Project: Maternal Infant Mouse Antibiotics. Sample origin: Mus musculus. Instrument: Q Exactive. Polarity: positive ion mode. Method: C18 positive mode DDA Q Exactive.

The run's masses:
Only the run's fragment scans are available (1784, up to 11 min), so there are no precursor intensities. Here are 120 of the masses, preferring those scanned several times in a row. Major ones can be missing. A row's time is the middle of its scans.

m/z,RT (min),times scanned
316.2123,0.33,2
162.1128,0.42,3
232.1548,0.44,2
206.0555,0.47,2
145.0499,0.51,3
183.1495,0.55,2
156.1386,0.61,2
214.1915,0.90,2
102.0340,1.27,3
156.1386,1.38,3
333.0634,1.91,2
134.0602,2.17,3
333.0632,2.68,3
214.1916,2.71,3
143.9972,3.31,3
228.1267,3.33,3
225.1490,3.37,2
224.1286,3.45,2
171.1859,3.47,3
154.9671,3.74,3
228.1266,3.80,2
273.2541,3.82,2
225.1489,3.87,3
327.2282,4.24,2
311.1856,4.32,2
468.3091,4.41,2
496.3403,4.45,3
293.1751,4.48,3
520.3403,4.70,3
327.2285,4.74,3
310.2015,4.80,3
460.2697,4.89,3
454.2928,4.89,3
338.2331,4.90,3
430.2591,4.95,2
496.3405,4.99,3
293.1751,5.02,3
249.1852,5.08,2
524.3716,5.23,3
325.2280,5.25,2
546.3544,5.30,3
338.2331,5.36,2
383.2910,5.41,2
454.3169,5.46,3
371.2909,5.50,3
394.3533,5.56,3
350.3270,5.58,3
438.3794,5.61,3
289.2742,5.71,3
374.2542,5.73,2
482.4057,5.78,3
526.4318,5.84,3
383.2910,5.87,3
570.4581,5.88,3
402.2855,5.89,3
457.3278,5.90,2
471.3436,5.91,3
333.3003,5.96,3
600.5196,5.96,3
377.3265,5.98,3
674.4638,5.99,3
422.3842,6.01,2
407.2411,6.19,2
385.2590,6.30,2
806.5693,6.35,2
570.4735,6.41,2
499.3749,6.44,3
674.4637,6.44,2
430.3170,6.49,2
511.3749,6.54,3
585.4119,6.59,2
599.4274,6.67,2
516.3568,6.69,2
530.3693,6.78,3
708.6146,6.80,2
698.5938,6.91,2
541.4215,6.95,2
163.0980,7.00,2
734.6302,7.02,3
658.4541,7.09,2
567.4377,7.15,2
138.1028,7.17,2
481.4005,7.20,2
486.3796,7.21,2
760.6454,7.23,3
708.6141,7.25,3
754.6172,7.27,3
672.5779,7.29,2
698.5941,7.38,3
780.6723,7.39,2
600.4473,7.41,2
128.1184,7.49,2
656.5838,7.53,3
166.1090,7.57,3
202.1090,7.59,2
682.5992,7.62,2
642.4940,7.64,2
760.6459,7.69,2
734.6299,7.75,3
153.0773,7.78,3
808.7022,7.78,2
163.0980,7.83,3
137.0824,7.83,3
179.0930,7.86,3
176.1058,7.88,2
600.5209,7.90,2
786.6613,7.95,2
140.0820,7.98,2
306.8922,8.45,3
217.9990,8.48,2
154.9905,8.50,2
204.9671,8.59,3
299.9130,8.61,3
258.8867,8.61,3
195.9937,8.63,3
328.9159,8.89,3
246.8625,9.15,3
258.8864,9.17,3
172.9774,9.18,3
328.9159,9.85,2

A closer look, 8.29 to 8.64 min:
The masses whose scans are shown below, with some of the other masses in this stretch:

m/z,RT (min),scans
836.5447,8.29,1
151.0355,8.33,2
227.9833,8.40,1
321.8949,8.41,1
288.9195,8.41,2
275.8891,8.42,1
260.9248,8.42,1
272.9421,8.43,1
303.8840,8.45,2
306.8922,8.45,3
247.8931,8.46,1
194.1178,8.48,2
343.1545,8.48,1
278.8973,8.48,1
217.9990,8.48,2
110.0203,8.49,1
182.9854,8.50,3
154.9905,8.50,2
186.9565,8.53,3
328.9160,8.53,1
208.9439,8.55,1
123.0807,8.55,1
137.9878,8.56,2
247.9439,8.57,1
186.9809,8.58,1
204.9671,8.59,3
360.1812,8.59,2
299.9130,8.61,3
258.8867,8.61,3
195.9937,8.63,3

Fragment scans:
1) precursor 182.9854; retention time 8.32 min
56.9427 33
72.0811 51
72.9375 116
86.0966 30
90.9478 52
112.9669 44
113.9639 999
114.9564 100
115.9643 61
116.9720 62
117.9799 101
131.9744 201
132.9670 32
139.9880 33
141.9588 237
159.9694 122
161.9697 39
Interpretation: Likely inorganic or metal-containing ion. Confidence 0.80.

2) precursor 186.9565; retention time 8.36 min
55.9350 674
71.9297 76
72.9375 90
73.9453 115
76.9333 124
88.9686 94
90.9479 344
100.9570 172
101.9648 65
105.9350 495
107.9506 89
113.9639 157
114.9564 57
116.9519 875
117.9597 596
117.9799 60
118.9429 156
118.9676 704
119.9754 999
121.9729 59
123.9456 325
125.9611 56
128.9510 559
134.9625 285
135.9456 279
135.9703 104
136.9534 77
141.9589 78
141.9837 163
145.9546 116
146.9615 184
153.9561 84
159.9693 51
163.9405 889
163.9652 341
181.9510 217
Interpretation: Likely inorganic or metal-containing ion. Confidence 0.80.

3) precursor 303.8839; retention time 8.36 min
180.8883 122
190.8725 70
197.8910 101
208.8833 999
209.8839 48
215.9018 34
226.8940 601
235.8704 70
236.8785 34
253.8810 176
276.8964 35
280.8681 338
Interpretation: Likely inorganic or metal-containing ion. Confidence 0.80.

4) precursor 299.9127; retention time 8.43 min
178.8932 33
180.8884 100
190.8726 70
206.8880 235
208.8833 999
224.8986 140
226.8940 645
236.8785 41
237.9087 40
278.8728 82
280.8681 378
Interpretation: Likely inorganic or metal-containing ion. Confidence 0.80.

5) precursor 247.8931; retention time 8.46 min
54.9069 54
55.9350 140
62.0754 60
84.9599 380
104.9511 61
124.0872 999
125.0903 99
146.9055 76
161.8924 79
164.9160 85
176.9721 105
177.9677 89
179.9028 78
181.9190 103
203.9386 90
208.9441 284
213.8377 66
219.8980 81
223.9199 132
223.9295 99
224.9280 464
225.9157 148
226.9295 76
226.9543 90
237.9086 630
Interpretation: Likely inorganic or metal-containing ion. Confidence 0.80.

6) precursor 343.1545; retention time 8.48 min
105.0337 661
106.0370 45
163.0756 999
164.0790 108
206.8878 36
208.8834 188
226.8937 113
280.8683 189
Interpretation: Tentatively Di(propylene glycol) dibenzoate, CC(COCC(C)OC(=O)c1ccccc1)OC(=O)c1ccccc1 (C20H22O5, [M+H]+). Confidence 0.55. Likely class: Benzene and substituted derivatives.
Chance of each structure for C20H22O5 [M+H]+: Di(propylene glycol) dibenzoate, CC(COCC(C)OC(=O)c1ccccc1)OC(=O)c1ccccc1 55% | 2-(2-benzoyloxypropoxy)propyl benzoate, CC(COC(=O)c1ccccc1)OCC(C)OC(=O)c1ccccc1 15% | 2-(1-benzoyloxypropan-2-yloxy)propyl benzoate, CC(COC(=O)c1ccccc1)OC(C)COC(=O)c1ccccc1 5% | 3-(3-benzoyloxypropoxy)propyl benzoate, O=C(OCCCOCCCOC(=O)c1ccccc1)c1ccccc1 4% | 1-(1-benzoyloxypropoxy)propyl benzoate, CCC(OC(=O)c1ccccc1)OC(CC)OC(=O)c1ccccc1 4% | something else 17%
Peak formulas, by exact mass: 163.0756 C10H11O2+ | 105.0337 C7H5O+

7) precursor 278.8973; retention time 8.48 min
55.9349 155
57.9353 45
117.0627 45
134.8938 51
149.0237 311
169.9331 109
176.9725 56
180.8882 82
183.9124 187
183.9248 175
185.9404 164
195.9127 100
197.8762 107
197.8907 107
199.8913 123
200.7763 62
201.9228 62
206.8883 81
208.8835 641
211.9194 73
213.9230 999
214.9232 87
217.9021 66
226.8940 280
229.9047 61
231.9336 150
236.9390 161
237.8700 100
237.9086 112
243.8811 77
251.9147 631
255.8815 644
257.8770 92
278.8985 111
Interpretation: Likely inorganic or metal-containing ion. Confidence 0.80.

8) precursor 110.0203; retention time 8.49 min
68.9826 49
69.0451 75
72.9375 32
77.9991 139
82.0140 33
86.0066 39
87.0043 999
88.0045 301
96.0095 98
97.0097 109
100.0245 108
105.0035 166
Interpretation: Likely inorganic or metal-containing ion. Confidence 0.91.

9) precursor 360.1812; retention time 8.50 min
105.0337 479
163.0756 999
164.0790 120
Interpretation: Tentatively Di(propylene glycol) dibenzoate, CC(COCC(C)OC(=O)c1ccccc1)OC(=O)c1ccccc1 (C20H22O5, [M+NH4]+). Confidence 0.63.
Chance of each structure for C20H22O5 [M+NH4]+: Di(propylene glycol) dibenzoate, CC(COCC(C)OC(=O)c1ccccc1)OC(=O)c1ccccc1 63% | 2-(2-benzoyloxypropoxy)propyl benzoate, CC(COC(=O)c1ccccc1)OCC(C)OC(=O)c1ccccc1 14% | 2-(1-benzoyloxypropan-2-yloxy)propyl benzoate, CC(COC(=O)c1ccccc1)OC(C)COC(=O)c1ccccc1 6% | 3-(3-benzoyloxypropoxy)propyl benzoate, O=C(OCCCOCCCOC(=O)c1ccccc1)c1ccccc1 4% | something else 13%
Peak formulas, by exact mass: 163.0756 C10H11O2+ | 105.0337 C7H5O+

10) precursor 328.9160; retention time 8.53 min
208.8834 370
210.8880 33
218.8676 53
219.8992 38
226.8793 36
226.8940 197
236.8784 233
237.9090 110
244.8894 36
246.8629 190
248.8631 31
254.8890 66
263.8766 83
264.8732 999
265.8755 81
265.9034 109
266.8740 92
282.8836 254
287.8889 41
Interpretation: Likely inorganic or metal-containing ion. Confidence 0.80.

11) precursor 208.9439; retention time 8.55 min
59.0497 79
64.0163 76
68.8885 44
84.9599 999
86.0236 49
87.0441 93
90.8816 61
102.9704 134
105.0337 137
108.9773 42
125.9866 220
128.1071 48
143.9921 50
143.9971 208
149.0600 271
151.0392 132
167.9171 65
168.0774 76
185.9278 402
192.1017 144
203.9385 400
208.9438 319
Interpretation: Likely inorganic or metal-containing ion. This scan alone may not settle the call. Confidence 0.78.

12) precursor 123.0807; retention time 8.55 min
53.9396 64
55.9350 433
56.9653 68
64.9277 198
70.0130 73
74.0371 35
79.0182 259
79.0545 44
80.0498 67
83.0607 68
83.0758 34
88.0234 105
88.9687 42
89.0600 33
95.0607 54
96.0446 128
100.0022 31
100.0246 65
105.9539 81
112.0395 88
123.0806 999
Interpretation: Likely formula C8H10O ([M+H]+, ion C8H11O+).

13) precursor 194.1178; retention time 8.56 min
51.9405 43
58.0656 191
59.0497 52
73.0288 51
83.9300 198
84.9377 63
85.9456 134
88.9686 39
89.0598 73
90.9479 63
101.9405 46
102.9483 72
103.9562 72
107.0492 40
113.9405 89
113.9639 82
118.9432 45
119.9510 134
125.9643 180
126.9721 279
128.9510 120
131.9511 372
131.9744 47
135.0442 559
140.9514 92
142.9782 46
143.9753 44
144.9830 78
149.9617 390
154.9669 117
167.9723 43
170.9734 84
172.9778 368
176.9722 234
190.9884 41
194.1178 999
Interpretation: The ion is C11H16NO2+. This scan alone may not settle the call. Some main peaks are unassigned, so the spectrum may be mixed.

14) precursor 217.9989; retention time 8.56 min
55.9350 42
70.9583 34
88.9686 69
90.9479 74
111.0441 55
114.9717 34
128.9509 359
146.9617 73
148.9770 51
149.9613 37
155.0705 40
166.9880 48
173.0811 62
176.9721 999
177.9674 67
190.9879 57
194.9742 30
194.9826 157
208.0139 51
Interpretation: Likely inorganic or metal-containing ion. Confidence 0.80.

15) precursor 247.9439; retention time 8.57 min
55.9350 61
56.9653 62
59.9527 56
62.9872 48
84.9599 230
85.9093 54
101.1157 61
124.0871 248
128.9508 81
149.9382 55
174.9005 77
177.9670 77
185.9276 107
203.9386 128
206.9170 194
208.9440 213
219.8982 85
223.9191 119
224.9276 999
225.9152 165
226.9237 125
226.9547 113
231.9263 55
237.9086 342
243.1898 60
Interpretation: Likely inorganic or metal-containing ion. Confidence 0.80.

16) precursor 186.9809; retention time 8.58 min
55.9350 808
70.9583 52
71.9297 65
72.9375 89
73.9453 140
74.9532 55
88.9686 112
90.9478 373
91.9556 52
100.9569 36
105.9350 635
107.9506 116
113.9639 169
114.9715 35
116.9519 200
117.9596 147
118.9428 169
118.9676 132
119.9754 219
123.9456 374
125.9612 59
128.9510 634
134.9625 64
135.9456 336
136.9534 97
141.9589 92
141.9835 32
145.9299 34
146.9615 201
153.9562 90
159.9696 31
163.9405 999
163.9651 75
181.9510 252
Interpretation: Likely inorganic or metal-containing ion. Confidence 0.80.

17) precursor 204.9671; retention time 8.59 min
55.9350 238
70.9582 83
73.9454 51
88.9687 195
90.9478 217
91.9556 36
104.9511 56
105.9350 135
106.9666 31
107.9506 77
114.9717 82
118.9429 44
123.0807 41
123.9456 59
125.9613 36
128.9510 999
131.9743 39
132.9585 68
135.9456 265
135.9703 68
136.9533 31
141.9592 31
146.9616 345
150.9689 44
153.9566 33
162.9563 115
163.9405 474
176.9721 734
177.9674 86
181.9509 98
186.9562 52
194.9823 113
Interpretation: Likely inorganic or metal-containing ion. Confidence 0.80.

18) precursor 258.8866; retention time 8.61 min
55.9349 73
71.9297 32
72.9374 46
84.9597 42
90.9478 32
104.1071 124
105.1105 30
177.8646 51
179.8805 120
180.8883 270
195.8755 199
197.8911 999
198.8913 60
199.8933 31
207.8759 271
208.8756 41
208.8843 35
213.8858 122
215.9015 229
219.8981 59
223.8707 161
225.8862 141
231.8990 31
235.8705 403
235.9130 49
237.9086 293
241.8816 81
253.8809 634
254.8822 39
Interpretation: Likely inorganic or metal-containing ion. Confidence 0.80.

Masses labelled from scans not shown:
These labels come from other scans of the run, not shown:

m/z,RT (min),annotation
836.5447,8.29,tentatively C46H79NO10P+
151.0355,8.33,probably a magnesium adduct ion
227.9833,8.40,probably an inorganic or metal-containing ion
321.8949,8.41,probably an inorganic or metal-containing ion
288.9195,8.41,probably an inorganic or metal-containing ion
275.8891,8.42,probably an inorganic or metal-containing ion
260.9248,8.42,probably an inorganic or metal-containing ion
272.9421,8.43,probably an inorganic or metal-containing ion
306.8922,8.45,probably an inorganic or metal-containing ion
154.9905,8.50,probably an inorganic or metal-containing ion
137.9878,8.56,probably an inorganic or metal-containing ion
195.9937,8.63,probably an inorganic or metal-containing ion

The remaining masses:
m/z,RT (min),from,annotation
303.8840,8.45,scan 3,probably an inorganic or metal-containing ion
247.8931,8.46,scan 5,probably an inorganic or metal-containing ion
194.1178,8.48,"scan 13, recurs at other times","probably C11H16NO2+ (the spectrum may be mixed) (perhaps background, or a peak's tail)"
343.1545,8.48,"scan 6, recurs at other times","tentatively Di(propylene glycol) dibenzoate, C20H22O5 [M+H]+, usually a lab contaminant (perhaps background, or a peak's tail)"
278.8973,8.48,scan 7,probably an inorganic or metal-containing ion
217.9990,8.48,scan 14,probably an inorganic or metal-containing ion
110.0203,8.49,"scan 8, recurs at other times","probably an inorganic or metal-containing ion (perhaps background, or a peak's tail)"
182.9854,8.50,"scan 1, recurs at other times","probably an inorganic or metal-containing ion (perhaps background, or a peak's tail)"
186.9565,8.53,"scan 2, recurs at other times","probably an inorganic or metal-containing ion (perhaps background, or a peak's tail)"
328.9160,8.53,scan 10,probably an inorganic or metal-containing ion
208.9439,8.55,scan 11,probably an inorganic or metal-containing ion
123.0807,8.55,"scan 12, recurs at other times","probably C8H10O [M+H]+ (perhaps background, or a peak's tail)"
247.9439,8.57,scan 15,probably an inorganic or metal-containing ion
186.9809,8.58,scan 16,probably an inorganic or metal-containing ion
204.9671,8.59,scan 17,probably an inorganic or metal-containing ion
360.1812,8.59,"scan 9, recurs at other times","tentatively Di(propylene glycol) dibenzoate, C20H22O5 [M+NH4]+, usually a lab contaminant (perhaps background, or a peak's tail)"
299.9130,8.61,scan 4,probably an inorganic or metal-containing ion
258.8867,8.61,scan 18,probably an inorganic or metal-containing ion